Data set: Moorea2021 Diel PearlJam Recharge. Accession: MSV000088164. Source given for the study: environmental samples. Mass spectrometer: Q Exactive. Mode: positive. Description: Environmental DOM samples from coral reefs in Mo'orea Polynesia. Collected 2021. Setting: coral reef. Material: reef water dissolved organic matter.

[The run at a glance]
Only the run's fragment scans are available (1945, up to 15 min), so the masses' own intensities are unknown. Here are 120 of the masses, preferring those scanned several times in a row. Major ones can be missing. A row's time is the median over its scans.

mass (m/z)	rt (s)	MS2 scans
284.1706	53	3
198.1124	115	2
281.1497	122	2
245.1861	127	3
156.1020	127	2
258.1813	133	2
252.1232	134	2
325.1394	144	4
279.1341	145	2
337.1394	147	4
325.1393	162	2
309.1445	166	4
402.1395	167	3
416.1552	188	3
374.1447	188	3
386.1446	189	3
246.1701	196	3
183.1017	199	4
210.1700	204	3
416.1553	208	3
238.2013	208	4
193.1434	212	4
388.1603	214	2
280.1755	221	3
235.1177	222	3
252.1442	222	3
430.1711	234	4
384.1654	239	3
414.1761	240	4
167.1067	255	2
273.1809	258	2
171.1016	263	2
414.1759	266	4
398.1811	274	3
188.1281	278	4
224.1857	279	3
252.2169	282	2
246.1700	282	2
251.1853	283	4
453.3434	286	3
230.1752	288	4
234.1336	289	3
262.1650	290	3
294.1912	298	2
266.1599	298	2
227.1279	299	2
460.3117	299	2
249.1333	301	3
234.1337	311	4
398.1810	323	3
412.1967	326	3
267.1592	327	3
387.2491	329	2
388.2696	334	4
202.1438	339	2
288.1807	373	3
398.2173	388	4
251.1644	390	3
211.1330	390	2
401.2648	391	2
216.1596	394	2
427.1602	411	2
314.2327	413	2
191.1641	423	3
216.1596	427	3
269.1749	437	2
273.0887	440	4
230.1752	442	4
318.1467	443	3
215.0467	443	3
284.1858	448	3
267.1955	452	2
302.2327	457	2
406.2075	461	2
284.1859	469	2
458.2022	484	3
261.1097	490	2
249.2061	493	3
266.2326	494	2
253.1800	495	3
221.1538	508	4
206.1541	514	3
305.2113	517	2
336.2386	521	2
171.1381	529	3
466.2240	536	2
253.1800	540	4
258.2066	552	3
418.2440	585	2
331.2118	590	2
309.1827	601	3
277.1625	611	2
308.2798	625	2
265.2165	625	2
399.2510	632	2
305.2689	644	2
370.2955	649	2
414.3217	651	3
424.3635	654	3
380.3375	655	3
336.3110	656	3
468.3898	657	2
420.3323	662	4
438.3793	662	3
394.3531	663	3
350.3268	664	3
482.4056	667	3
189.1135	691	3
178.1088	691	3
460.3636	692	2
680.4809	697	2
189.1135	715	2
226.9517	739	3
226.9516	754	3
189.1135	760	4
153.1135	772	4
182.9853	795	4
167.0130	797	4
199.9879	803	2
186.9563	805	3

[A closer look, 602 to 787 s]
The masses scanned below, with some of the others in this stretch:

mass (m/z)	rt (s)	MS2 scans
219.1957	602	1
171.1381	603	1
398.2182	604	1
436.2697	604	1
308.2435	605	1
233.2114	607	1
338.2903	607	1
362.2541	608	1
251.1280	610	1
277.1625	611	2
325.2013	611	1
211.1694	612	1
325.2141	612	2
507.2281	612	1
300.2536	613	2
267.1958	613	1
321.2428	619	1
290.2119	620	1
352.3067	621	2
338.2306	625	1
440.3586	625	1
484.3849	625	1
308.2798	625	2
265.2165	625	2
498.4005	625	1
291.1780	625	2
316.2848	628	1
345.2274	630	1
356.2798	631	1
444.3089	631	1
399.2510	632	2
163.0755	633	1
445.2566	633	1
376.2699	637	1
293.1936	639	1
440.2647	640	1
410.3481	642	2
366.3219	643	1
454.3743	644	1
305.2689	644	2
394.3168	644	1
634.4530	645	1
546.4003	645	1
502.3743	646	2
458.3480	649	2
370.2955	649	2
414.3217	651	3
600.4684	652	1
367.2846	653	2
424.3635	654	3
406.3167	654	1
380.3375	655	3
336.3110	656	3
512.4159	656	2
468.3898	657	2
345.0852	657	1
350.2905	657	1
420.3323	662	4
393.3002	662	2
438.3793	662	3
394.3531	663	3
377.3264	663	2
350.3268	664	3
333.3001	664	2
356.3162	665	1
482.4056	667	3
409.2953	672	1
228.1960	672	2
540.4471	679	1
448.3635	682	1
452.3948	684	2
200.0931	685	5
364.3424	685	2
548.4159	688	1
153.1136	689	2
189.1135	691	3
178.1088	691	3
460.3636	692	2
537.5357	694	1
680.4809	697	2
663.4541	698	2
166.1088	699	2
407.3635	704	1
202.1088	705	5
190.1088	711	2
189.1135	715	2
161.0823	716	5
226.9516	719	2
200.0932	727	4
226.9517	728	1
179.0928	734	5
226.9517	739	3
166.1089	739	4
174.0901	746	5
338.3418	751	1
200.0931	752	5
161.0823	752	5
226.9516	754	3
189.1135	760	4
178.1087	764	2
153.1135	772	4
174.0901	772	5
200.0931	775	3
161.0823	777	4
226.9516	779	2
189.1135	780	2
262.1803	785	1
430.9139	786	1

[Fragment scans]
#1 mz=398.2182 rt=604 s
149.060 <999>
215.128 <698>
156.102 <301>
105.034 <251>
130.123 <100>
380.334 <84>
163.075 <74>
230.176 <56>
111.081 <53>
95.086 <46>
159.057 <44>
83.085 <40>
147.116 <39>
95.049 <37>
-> Ion formula probably C20H32NO7+.
Peak assignments: m/z 230.176 C12H24NO3+; m/z 215.128 C11H19O4+; m/z 163.075 C10H11O2+; m/z 156.102 C8H14NO2+; m/z 149.060 C9H9O2+; m/z 111.081 C7H11O+; m/z 105.034 C7H5O+; m/z 95.086 C7H11+

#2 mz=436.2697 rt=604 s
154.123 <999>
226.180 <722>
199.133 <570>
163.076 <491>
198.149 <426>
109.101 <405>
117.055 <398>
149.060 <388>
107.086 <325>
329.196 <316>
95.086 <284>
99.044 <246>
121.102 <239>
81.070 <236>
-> Ion formula probably C24H38NO6+.
Peak assignments: m/z 329.196 C17H29O6+; m/z 226.180 C13H24NO2+; m/z 199.133 C11H19O3+; m/z 198.149 C11H20NO2+; m/z 163.076 C10H11O2+; m/z 154.123 C9H16NO+; m/z 149.060 C9H9O2+; m/z 121.102 C9H13+; m/z 117.055 C5H9O3+; m/z 109.101 C8H13+; m/z 107.086 C8H11+; m/z 99.044 C5H7O2+; m/z 95.086 C7H11+; m/z 81.070 C6H9+

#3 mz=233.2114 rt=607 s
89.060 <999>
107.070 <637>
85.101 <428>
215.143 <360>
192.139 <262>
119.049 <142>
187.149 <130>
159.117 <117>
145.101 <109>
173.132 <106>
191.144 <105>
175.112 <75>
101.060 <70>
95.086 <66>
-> Likely formula C13H28O3 ([M+H]+, ion C13H29O3+).
Candidates for C13H28O3 [M+H]+, with the chance of each: 2-(2-nonoxyethoxy)ethanol, CCCCCCCCCOCCOCCO (0.10); not listed (0.90)
Peak assignments: m/z 107.070 C4H11O3+; m/z 101.060 C5H9O2+; m/z 95.086 C7H11+; m/z 85.101 C6H13+

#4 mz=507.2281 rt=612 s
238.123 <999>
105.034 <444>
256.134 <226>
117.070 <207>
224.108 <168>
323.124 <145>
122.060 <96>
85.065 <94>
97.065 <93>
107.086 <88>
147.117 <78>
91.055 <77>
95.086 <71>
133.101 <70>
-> Likely formula C32H30N2O4 ([M+H]+, ion C32H31N2O4+). Class: Carboxylic acids and derivatives.
Candidates for C32H30N2O4 [M+H]+, with the chance of each: Asperphenamate, O=C(NC(COC(=O)C(Cc1ccccc1)NC(=O)c1ccccc1)Cc1ccccc1)c1ccccc1 (0.16); not listed (0.84)
Peak assignments: m/z 256.134 C16H18NO2+; m/z 238.123 C16H16NO+; m/z 224.108 C15H14NO+; m/z 147.117 C11H15+; m/z 133.101 C10H13+; m/z 122.060 C7H8NO+; m/z 117.070 C9H9+; m/z 107.086 C8H11+; m/z 105.034 C7H5O+; m/z 97.065 C6H9O+; m/z 95.086 C7H11+; m/z 91.055 C7H7+; m/z 85.065 C5H9O+

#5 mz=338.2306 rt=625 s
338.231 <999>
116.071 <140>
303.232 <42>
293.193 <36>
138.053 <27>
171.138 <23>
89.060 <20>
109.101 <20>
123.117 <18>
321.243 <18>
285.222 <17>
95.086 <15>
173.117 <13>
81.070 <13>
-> Likely formula C17H33NO4 ([M+Na]+, ion C17H33NNaO4+). Another ion of the same compound would help confirm this.
Peak assignments: m/z 338.231 C17H33NNaO4+ (precursor); m/z 173.117 C9H17O3+; m/z 171.138 C10H19O2+; m/z 138.053 C5H9NNaO2+; m/z 123.117 C9H15+; m/z 116.071 C5H10NO2+; m/z 109.101 C8H13+; m/z 95.086 C7H11+; m/z 81.070 C6H9+

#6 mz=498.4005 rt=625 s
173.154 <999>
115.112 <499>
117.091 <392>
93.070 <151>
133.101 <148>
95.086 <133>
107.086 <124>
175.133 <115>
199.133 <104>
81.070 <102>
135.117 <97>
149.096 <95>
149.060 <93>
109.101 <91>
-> Likely formula C25H52O8 ([M+NH4]+, ion C25H56NO8+). Class: Organooxygen compounds.
Candidates for C25H52O8 [M+NH4]+, with the chance of each: CCCCOCC(C)OCC(C)OCC(C)OCC(C)OCC(C)OCC(C)OCC(C)O (0.29); CC(C)COC(C)COC(C)COC(C)COC(C)COC(C)COC(C)COC(C)CO (0.05); CCCCOC(C)COC(C)COC(C)COC(C)COC(C)COC(C)COC(C)CO (0.04); not listed (0.62)
Peak assignments: m/z 199.133 C11H19O3+; m/z 175.133 C9H19O3+; m/z 173.154 C10H21O2+; m/z 149.096 C10H13O+; m/z 149.060 C9H9O2+; m/z 135.117 C10H15+; m/z 133.101 C10H13+; m/z 117.091 C6H13O2+; m/z 115.112 C7H15O+; m/z 109.101 C8H13+; m/z 107.086 C8H11+; m/z 95.086 C7H11+; m/z 93.070 C7H9+; m/z 81.070 C6H9+

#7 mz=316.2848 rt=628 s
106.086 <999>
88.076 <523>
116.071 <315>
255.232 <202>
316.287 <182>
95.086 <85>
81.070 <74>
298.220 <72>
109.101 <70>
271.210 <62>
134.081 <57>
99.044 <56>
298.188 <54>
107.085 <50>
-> Likely formula C18H37NO3 ([M+H]+, ion C18H38NO3+).
Peak assignments: m/z 316.287 C18H38NO3+ (precursor); m/z 255.232 C16H31O2+; m/z 134.081 C5H12NO3+; m/z 116.071 C5H10NO2+; m/z 109.101 C8H13+; m/z 107.085 C8H11+; m/z 106.086 C4H12NO2+; m/z 99.044 C5H7O2+; m/z 95.086 C7H11+; m/z 88.076 C4H10NO+; m/z 81.070 C6H9+

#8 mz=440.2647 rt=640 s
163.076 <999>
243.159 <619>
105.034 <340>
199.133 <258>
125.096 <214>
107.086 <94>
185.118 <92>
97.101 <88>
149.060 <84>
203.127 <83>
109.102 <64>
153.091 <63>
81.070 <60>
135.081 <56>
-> Likely formula C23H34O7 ([M+NH4]+, ion C23H38NO7+).
Peak assignments: m/z 243.159 C13H23O4+; m/z 203.127 C10H19O4+; m/z 199.133 C11H19O3+; m/z 185.118 C10H17O3+; m/z 163.076 C10H11O2+; m/z 153.091 C9H13O2+; m/z 149.060 C9H9O2+; m/z 135.081 C9H11O+; m/z 125.096 C8H13O+; m/z 109.102 C8H13+; m/z 107.086 C8H11+; m/z 105.034 C7H5O+; m/z 97.101 C7H13+; m/z 81.070 C6H9+

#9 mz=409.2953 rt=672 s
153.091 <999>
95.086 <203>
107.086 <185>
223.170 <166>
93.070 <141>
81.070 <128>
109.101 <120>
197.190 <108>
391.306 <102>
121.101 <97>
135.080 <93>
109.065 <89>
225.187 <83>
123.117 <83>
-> Ion formula probably C24H41O5+.
Candidates for C24H40O5 [M+H]+, with the chance of each: Antroquinonol W, COC1=C(OC)C(O)C(CC=C(C)CCC=C(C)CCCC(C)CO)C(C)C1=O (0.38); Tasnemoxide A, CC1=C(CCC(C)(O)C=CCC2(C)CCC(C(C)C(=O)O)OO2)C(C)(C)CCC1 (0.05); COC1=C(OC)C(O)C(CC=C(C)CCC=C(C)CCCC(C)(C)O)C(C)C1=O (0.03); not listed (0.54)
Peak assignments: m/z 223.170 C14H23O2+; m/z 197.190 C13H25O+; m/z 153.091 C9H13O2+; m/z 135.080 C9H11O+; m/z 123.117 C9H15+; m/z 121.101 C9H13+; m/z 109.101 C8H13+; m/z 109.065 C7H9O+; m/z 107.086 C8H11+; m/z 95.086 C7H11+; m/z 93.070 C7H9+; m/z 81.070 C6H9+

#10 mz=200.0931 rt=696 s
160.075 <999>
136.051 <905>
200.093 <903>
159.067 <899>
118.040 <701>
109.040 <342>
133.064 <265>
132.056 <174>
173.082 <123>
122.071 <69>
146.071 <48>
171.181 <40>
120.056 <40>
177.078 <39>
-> Ion formula C10H10N5+; adduct and structure open.
Peak assignments: m/z 200.093 C10H10N5+ (precursor); m/z 173.082 C9H9N4+; m/z 160.075 C8H8N4+•; m/z 159.067 C8H7N4+; m/z 146.071 C8H8N3+; m/z 133.064 C7H7N3+•; m/z 132.056 C7H6N3+; m/z 122.071 C6H8N3+; m/z 118.040 C6H4N3+

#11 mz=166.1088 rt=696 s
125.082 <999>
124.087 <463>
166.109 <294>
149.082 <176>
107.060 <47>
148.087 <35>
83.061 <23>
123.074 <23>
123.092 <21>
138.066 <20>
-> Ion formula C7H12N5+; adduct and structure open.
Peak assignments: m/z 166.109 C7H12N5+ (precursor); m/z 149.082 C7H9N4+; m/z 125.082 C5H9N4+; m/z 124.087 C6H10N3+; m/z 107.060 C6H7N2+

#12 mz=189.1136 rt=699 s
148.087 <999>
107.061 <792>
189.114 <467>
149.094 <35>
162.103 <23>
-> Ion formula C10H13N4+; adduct and structure open.
Peak assignments: m/z 189.114 C10H13N4+ (precursor); m/z 148.087 C8H10N3+; m/z 107.061 C6H7N2+

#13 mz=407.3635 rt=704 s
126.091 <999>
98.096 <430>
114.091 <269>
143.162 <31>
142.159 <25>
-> Ion formula C25H47N2O2+; adduct and structure open.
Peak assignments: m/z 126.091 C7H12NO+; m/z 114.091 C6H12NO+; m/z 98.096 C6H12N+

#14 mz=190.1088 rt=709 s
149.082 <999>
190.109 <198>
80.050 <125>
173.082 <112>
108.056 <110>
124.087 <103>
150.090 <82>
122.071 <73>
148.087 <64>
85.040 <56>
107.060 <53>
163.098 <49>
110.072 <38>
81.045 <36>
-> Ion formula C9H12N5+; adduct and structure open.
Peak assignments: m/z 190.109 C9H12N5+ (precursor); m/z 173.082 C9H9N4+; m/z 163.098 C8H11N4+; m/z 149.082 C7H9N4+; m/z 148.087 C8H10N3+; m/z 124.087 C6H10N3+; m/z 122.071 C6H8N3+; m/z 108.056 C5H6N3+; m/z 107.060 C6H7N2+; m/z 80.050 C5H6N+

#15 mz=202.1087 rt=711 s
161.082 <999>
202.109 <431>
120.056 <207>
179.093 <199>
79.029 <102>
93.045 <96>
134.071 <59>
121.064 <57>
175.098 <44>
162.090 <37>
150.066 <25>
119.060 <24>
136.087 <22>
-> Ion formula C10H12N5+; adduct and structure open.
Peak assignments: m/z 202.109 C10H12N5+ (precursor); m/z 175.098 C9H11N4+; m/z 161.082 C8H9N4+; m/z 134.071 C7H8N3+; m/z 120.056 C6H6N3+; m/z 93.045 C5H5N2+; m/z 79.029 C4H3N2+

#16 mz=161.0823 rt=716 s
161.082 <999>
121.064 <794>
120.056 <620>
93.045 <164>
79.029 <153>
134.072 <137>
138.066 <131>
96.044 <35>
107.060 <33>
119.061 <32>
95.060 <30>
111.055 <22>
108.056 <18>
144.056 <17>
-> Ion formula C8H9N4+; adduct and structure open.
Peak assignments: m/z 161.082 C8H9N4+ (precursor); m/z 134.072 C7H8N3+; m/z 121.064 C6H7N3+•; m/z 120.056 C6H6N3+; m/z 119.061 C7H7N2+; m/z 107.060 C6H7N2+; m/z 93.045 C5H5N2+; m/z 79.029 C4H3N2+

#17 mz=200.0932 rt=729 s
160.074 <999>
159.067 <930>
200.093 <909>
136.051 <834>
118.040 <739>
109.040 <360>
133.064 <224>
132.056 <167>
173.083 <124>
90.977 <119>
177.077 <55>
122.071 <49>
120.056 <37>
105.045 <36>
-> Ion formula C10H10N5+; adduct and structure open.
Peak assignments: m/z 200.093 C10H10N5+ (precursor); m/z 173.083 C9H9N4+; m/z 160.074 C8H8N4+•; m/z 159.067 C8H7N4+; m/z 133.064 C7H7N3+•; m/z 132.056 C7H6N3+; m/z 122.071 C6H8N3+; m/z 118.040 C6H4N3+

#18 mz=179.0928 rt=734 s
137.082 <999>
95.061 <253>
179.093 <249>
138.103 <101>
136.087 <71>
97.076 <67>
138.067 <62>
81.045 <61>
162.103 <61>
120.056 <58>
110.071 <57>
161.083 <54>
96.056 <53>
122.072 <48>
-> Ion formula C8H11N4O+; adduct and structure open.
Peak assignments: m/z 179.093 C8H11N4O+ (precursor); m/z 161.083 C8H9N4+; m/z 138.067 C6H8N3O+; m/z 137.082 C6H9N4+; m/z 136.087 C7H10N3+; m/z 122.072 C6H8N3+; m/z 120.056 C6H6N3+; m/z 110.071 C5H8N3+; m/z 97.076 C5H9N2+; m/z 96.056 C4H6N3+; m/z 95.061 C5H7N2+; m/z 81.045 C4H5N2+

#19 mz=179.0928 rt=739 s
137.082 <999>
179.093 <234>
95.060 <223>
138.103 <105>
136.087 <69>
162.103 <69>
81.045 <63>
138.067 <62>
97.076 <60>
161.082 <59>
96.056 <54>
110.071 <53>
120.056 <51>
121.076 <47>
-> Likely formula C8H10N4O ([M+H]+, ion C8H11N4O+).
Candidates for C8H10N4O [M+H]+, with the chance of each: CC(=O)Nc1c(C#N)c(C)nn1C (in silico) (0.11); not listed (0.89)
Peak assignments: m/z 179.093 C8H11N4O+ (precursor); m/z 161.082 C8H9N4+; m/z 138.067 C6H8N3O+; m/z 137.082 C6H9N4+; m/z 136.087 C7H10N3+; m/z 121.076 C7H9N2+; m/z 120.056 C6H6N3+; m/z 110.071 C5H8N3+; m/z 97.076 C5H9N2+; m/z 96.056 C4H6N3+; m/z 95.060 C5H7N2+; m/z 81.045 C4H5N2+

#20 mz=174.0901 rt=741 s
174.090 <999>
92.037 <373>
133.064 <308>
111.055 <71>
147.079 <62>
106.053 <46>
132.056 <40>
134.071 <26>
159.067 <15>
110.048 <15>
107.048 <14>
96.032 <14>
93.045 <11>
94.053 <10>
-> Mass differences fit HCN to 147.079. Fragments with one fitting formula: 134.071 C7H8N3+, 132.056 C7H6N3+.

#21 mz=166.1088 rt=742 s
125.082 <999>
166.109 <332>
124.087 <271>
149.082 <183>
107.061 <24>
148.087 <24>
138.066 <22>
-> Ion formula C7H12N5+; adduct and structure open.
Peak assignments: m/z 166.109 C7H12N5+ (precursor); m/z 149.082 C7H9N4+; m/z 125.082 C5H9N4+; m/z 124.087 C6H10N3+

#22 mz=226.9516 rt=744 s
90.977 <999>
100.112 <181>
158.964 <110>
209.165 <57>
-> Likely salt cluster ion.

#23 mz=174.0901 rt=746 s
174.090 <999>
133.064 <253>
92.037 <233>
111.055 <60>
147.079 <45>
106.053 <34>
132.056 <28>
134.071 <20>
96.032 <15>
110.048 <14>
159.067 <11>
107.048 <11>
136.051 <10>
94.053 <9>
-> Mass differences fit HCN to 147.079. Fragments with one fitting formula: 134.071 C7H8N3+, 132.056 C7H6N3+.

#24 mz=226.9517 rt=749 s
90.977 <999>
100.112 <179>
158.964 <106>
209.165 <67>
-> Likely salt cluster ion.

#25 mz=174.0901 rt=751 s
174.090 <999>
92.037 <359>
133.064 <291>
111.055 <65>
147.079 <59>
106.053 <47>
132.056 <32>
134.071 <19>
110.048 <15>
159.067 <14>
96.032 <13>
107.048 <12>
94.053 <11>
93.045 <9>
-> Mass differences fit HCN to 147.079. Fragments with one fitting formula: 134.071 C7H8N3+, 132.056 C7H6N3+.

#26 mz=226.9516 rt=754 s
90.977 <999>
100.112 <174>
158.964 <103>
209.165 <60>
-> Likely salt cluster ion.

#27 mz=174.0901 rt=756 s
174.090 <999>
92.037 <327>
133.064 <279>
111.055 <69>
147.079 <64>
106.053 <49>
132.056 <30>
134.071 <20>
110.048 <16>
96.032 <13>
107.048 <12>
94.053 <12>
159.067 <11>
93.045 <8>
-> Mass differences fit HCN to 147.079. Fragments with one fitting formula: 134.071 C7H8N3+, 132.056 C7H6N3+.

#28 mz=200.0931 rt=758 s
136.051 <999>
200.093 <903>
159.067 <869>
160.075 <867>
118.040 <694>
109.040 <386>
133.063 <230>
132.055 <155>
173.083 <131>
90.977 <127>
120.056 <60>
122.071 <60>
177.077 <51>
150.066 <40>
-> Ion formula C10H10N5+; adduct and structure open.
Peak assignments: m/z 200.093 C10H10N5+ (precursor); m/z 173.083 C9H9N4+; m/z 160.075 C8H8N4+•; m/z 159.067 C8H7N4+; m/z 133.063 C7H7N3+•; m/z 132.055 C7H6N3+; m/z 122.071 C6H8N3+; m/z 120.056 C6H6N3+; m/z 118.040 C6H4N3+

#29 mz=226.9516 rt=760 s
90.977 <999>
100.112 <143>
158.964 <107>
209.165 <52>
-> Likely salt cluster ion.

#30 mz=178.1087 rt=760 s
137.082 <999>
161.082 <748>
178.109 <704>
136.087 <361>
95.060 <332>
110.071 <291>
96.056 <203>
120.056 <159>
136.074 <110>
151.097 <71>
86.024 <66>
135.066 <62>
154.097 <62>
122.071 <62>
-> Ion formula C8H12N5+; adduct and structure open.
Peak assignments: m/z 178.109 C8H12N5+ (precursor); m/z 161.082 C8H9N4+; m/z 151.097 C7H11N4+; m/z 137.082 C6H9N4+; m/z 136.087 C7H10N3+; m/z 136.074 C6H8N4+•; m/z 135.066 C6H7N4+; m/z 122.071 C6H8N3+; m/z 120.056 C6H6N3+; m/z 110.071 C5H8N3+; m/z 96.056 C4H6N3+; m/z 95.060 C5H7N2+

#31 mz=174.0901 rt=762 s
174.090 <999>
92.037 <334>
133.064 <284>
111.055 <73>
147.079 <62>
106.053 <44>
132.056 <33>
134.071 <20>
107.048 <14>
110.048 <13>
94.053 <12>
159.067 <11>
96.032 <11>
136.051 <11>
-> Mass differences fit HCN to 147.079. Fragments with one fitting formula: 134.071 C7H8N3+, 132.056 C7H6N3+.

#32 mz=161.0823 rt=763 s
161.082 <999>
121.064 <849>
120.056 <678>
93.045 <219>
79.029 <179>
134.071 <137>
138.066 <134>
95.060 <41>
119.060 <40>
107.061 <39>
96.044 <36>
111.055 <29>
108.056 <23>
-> Ion formula C8H9N4+; adduct and structure open.
Peak assignments: m/z 161.082 C8H9N4+ (precursor); m/z 134.071 C7H8N3+; m/z 121.064 C6H7N3+•; m/z 120.056 C6H6N3+; m/z 119.060 C7H7N2+; m/z 107.061 C6H7N2+; m/z 95.060 C5H7N2+; m/z 93.045 C5H5N2+; m/z 79.029 C4H3N2+

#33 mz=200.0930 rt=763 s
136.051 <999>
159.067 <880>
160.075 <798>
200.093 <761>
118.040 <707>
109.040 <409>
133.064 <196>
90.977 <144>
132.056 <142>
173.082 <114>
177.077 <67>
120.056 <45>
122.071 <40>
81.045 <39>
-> Ion formula C10H10N5+; adduct and structure open.
Peak assignments: m/z 200.093 C10H10N5+ (precursor); m/z 173.082 C9H9N4+; m/z 160.075 C8H8N4+•; m/z 159.067 C8H7N4+; m/z 133.064 C7H7N3+•; m/z 132.056 C7H6N3+; m/z 120.056 C6H6N3+; m/z 118.040 C6H4N3+

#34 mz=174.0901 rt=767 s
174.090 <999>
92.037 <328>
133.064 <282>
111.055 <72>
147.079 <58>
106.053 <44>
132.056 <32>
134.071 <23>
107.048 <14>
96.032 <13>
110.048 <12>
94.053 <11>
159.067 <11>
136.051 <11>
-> Mass differences fit HCN to 147.079. Fragments with one fitting formula: 134.071 C7H8N3+, 132.056 C7H6N3+.

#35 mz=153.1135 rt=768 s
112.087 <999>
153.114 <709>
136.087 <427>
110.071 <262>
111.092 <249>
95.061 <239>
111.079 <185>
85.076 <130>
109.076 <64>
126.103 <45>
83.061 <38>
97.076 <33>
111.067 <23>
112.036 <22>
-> Ion formula C7H13N4+; adduct and structure open.
Peak assignments: m/z 153.114 C7H13N4+ (precursor); m/z 136.087 C7H10N3+; m/z 126.103 C6H12N3+; m/z 112.087 C5H10N3+; m/z 111.092 C6H11N2+; m/z 110.071 C5H8N3+; m/z 109.076 C6H9N2+; m/z 95.061 C5H7N2+; m/z 85.076 C4H9N2+

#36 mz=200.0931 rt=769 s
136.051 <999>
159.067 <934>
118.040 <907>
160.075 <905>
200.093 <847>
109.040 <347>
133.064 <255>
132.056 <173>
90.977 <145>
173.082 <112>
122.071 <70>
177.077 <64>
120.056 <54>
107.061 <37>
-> Ion formula C10H10N5+; adduct and structure open.
Peak assignments: m/z 200.093 C10H10N5+ (precursor); m/z 173.082 C9H9N4+; m/z 160.075 C8H8N4+•; m/z 159.067 C8H7N4+; m/z 133.064 C7H7N3+•; m/z 132.056 C7H6N3+; m/z 122.071 C6H8N3+; m/z 120.056 C6H6N3+; m/z 118.040 C6H4N3+

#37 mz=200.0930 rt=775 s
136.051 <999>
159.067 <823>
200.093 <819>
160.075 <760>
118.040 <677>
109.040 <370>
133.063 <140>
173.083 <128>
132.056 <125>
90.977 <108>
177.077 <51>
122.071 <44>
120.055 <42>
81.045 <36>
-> Ion formula C10H10N5+; adduct and structure open.
Peak assignments: m/z 200.093 C10H10N5+ (precursor); m/z 173.083 C9H9N4+; m/z 160.075 C8H8N4+•; m/z 159.067 C8H7N4+; m/z 133.063 C7H7N3+•; m/z 132.056 C7H6N3+; m/z 122.071 C6H8N3+; m/z 120.055 C6H6N3+; m/z 118.040 C6H4N3+

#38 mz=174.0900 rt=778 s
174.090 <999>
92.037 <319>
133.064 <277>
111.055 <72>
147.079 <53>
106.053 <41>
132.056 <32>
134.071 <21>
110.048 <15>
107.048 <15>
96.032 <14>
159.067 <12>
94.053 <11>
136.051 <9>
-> Mass differences fit HCN to 147.079. Fragments with one fitting formula: 134.071 C7H8N3+, 132.056 C7H6N3+.

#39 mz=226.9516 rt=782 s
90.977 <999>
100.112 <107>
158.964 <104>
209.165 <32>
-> Likely salt cluster ion.

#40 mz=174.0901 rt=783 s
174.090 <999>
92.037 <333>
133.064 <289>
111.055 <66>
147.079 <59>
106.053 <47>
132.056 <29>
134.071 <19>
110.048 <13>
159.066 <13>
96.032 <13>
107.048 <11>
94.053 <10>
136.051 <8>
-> Mass differences fit HCN to 147.079. Fragments with one fitting formula: 134.071 C7H8N3+, 132.056 C7H6N3+.

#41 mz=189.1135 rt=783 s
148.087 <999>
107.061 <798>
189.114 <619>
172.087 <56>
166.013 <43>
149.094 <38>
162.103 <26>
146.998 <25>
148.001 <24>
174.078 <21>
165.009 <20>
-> Ion formula C10H13N4+; adduct and structure open.
Peak assignments: m/z 189.114 C10H13N4+ (precursor); m/z 172.087 C10H10N3+; m/z 148.087 C8H10N3+; m/z 107.061 C6H7N2+

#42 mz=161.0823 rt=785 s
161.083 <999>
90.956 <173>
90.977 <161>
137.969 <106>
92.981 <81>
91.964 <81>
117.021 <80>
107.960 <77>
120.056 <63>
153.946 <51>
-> Ion formula probably C8H9N4+.

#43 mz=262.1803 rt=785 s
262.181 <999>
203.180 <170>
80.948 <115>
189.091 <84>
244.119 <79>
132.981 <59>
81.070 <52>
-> Ion formula C16H24NO2+; adduct and structure open.
Peak assignments: m/z 262.181 C16H24NO2+ (precursor); m/z 203.180 C15H23+; m/z 189.091 C12H13O2+; m/z 81.070 C6H9+

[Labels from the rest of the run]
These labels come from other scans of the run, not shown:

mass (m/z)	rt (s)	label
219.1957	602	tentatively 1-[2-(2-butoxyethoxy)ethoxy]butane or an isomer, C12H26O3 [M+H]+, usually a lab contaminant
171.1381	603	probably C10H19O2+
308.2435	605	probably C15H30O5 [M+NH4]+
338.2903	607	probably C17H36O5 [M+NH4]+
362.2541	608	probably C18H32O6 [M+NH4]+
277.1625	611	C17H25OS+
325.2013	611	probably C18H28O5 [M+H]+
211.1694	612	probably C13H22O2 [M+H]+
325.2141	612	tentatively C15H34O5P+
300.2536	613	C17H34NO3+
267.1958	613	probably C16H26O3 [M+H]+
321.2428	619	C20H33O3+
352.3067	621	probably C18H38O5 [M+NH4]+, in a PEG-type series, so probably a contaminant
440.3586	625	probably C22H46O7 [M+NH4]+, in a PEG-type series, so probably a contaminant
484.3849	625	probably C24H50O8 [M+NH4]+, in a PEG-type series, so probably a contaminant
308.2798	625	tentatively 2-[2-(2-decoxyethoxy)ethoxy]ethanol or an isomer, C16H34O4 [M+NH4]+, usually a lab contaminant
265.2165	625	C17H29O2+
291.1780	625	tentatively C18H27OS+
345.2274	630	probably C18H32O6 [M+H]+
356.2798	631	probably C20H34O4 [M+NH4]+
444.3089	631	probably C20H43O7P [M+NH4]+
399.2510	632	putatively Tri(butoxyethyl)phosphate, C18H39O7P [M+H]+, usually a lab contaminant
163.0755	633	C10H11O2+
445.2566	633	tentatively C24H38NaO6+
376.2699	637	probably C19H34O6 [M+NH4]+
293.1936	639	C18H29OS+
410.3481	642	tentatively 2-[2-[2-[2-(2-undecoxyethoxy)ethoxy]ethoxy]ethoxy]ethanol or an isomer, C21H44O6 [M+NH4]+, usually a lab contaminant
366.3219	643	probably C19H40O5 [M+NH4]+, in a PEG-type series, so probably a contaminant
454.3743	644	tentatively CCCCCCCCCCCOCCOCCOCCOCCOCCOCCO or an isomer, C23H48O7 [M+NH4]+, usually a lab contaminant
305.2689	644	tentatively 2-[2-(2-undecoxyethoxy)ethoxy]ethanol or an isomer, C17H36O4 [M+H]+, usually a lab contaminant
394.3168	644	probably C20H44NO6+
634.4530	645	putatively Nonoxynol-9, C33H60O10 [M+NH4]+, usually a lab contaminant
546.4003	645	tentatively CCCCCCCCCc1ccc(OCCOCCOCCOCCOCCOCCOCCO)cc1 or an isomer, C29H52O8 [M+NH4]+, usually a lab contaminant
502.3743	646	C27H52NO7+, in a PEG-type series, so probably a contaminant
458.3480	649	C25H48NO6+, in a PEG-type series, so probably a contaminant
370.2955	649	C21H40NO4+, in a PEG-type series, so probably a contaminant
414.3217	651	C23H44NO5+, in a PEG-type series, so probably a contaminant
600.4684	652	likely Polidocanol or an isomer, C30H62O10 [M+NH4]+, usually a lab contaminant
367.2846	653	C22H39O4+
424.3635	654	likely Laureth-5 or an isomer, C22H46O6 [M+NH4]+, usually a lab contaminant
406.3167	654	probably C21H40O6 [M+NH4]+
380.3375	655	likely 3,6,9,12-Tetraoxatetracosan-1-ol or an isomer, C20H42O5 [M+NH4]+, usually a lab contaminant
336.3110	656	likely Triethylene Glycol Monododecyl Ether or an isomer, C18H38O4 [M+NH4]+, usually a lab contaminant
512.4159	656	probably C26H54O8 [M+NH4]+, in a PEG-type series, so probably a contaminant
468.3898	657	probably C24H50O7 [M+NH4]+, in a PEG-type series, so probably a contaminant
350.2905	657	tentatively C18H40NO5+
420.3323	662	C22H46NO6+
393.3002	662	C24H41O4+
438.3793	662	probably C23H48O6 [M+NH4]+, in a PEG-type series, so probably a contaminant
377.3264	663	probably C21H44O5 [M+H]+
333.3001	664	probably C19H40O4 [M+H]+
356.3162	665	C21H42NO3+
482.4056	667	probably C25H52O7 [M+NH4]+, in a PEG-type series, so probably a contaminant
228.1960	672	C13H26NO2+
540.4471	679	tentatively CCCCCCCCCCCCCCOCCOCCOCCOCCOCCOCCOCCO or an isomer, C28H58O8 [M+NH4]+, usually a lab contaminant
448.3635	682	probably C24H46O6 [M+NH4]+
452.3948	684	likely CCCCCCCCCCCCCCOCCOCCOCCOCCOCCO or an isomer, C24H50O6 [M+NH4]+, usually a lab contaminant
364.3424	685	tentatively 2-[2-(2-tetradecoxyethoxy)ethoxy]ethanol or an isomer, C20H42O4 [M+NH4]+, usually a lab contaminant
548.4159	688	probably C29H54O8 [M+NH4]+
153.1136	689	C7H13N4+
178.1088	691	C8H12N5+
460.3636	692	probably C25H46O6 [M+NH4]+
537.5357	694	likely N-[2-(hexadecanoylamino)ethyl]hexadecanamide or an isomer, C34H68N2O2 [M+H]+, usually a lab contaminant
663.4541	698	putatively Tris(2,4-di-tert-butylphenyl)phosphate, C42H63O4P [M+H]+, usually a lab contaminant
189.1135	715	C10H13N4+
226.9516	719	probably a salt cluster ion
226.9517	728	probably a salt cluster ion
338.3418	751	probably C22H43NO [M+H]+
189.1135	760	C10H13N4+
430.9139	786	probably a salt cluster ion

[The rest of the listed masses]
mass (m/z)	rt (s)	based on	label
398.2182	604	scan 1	tentatively C20H32NO7+
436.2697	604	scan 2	tentatively C24H38NO6+
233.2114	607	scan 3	probably C13H28O3 [M+H]+
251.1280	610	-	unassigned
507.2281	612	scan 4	probably C32H30N2O4 [M+H]+
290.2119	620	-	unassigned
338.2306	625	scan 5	probably C17H33NO4 [M+Na]+
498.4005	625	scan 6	probably C25H52O8 [M+NH4]+, in a PEG-type series, so probably a contaminant
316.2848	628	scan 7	probably C18H37NO3 [M+H]+
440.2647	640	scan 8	probably C23H34O7 [M+NH4]+
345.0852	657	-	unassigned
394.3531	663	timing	probably [M+NH4]+ of the molecule that gives 377.3264 (C21H44O5)
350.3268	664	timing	probably [M+NH4]+ of the molecule that gives 333.3001 (C19H40O4)
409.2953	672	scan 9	tentatively C24H41O5+
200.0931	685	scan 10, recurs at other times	C10H10N5+ (perhaps background, or a peak's tail)
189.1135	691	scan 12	C10H13N4+
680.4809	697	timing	probably [M+NH4]+ of the molecule that gives 663.4541 (putatively Tris(2,4-di-tert-butylphenyl)phosphate), usually a lab contaminant
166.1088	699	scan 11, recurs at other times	C7H12N5+ (perhaps background, or a peak's tail)
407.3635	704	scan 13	C25H47N2O2+
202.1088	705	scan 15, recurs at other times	C10H12N5+ (perhaps background, or a peak's tail)
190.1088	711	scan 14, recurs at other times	C9H12N5+ (perhaps background, or a peak's tail)
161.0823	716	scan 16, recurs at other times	C8H9N4+ (perhaps background, or a peak's tail)
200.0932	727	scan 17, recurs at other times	C10H10N5+ (perhaps background, or a peak's tail)
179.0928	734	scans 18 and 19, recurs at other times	probably C8H10N4O [M+H]+ (perhaps background, or a peak's tail)
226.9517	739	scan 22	probably a salt cluster ion
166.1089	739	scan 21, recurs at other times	C7H12N5+ (perhaps background, or a peak's tail)
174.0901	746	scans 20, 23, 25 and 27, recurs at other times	unassigned (perhaps background, or a peak's tail)
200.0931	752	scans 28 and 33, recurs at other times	C10H10N5+ (perhaps background, or a peak's tail)
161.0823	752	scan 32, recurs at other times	C8H9N4+ (perhaps background, or a peak's tail)
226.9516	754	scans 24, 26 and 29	probably a salt cluster ion
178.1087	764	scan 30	C8H12N5+
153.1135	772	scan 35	C7H13N4+
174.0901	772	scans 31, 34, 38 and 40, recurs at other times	unassigned (perhaps background, or a peak's tail)
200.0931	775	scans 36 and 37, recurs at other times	C10H10N5+ (perhaps background, or a peak's tail)
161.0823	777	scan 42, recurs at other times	tentatively C8H9N4+ (perhaps background, or a peak's tail)
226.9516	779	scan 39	probably a salt cluster ion
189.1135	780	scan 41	C10H13N4+
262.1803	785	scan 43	C16H24NO2+

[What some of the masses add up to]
- At 663 s, 2 masses probably come from one molecule, C21H44O5: 377.3264 [M+H]+ and 394.3531 [M+NH4]+.
- At 664 s, 2 masses probably come from one molecule, C19H40O4: 333.3001 [M+H]+ and 350.3268 [M+NH4]+.
- At 698 s, 2 masses probably come from one molecule, putatively Tris(2,4-di-tert-butylphenyl)phosphate (C42H63O4P), usually a lab contaminant: 663.4541 [M+H]+ and 680.4809 [M+NH4]+.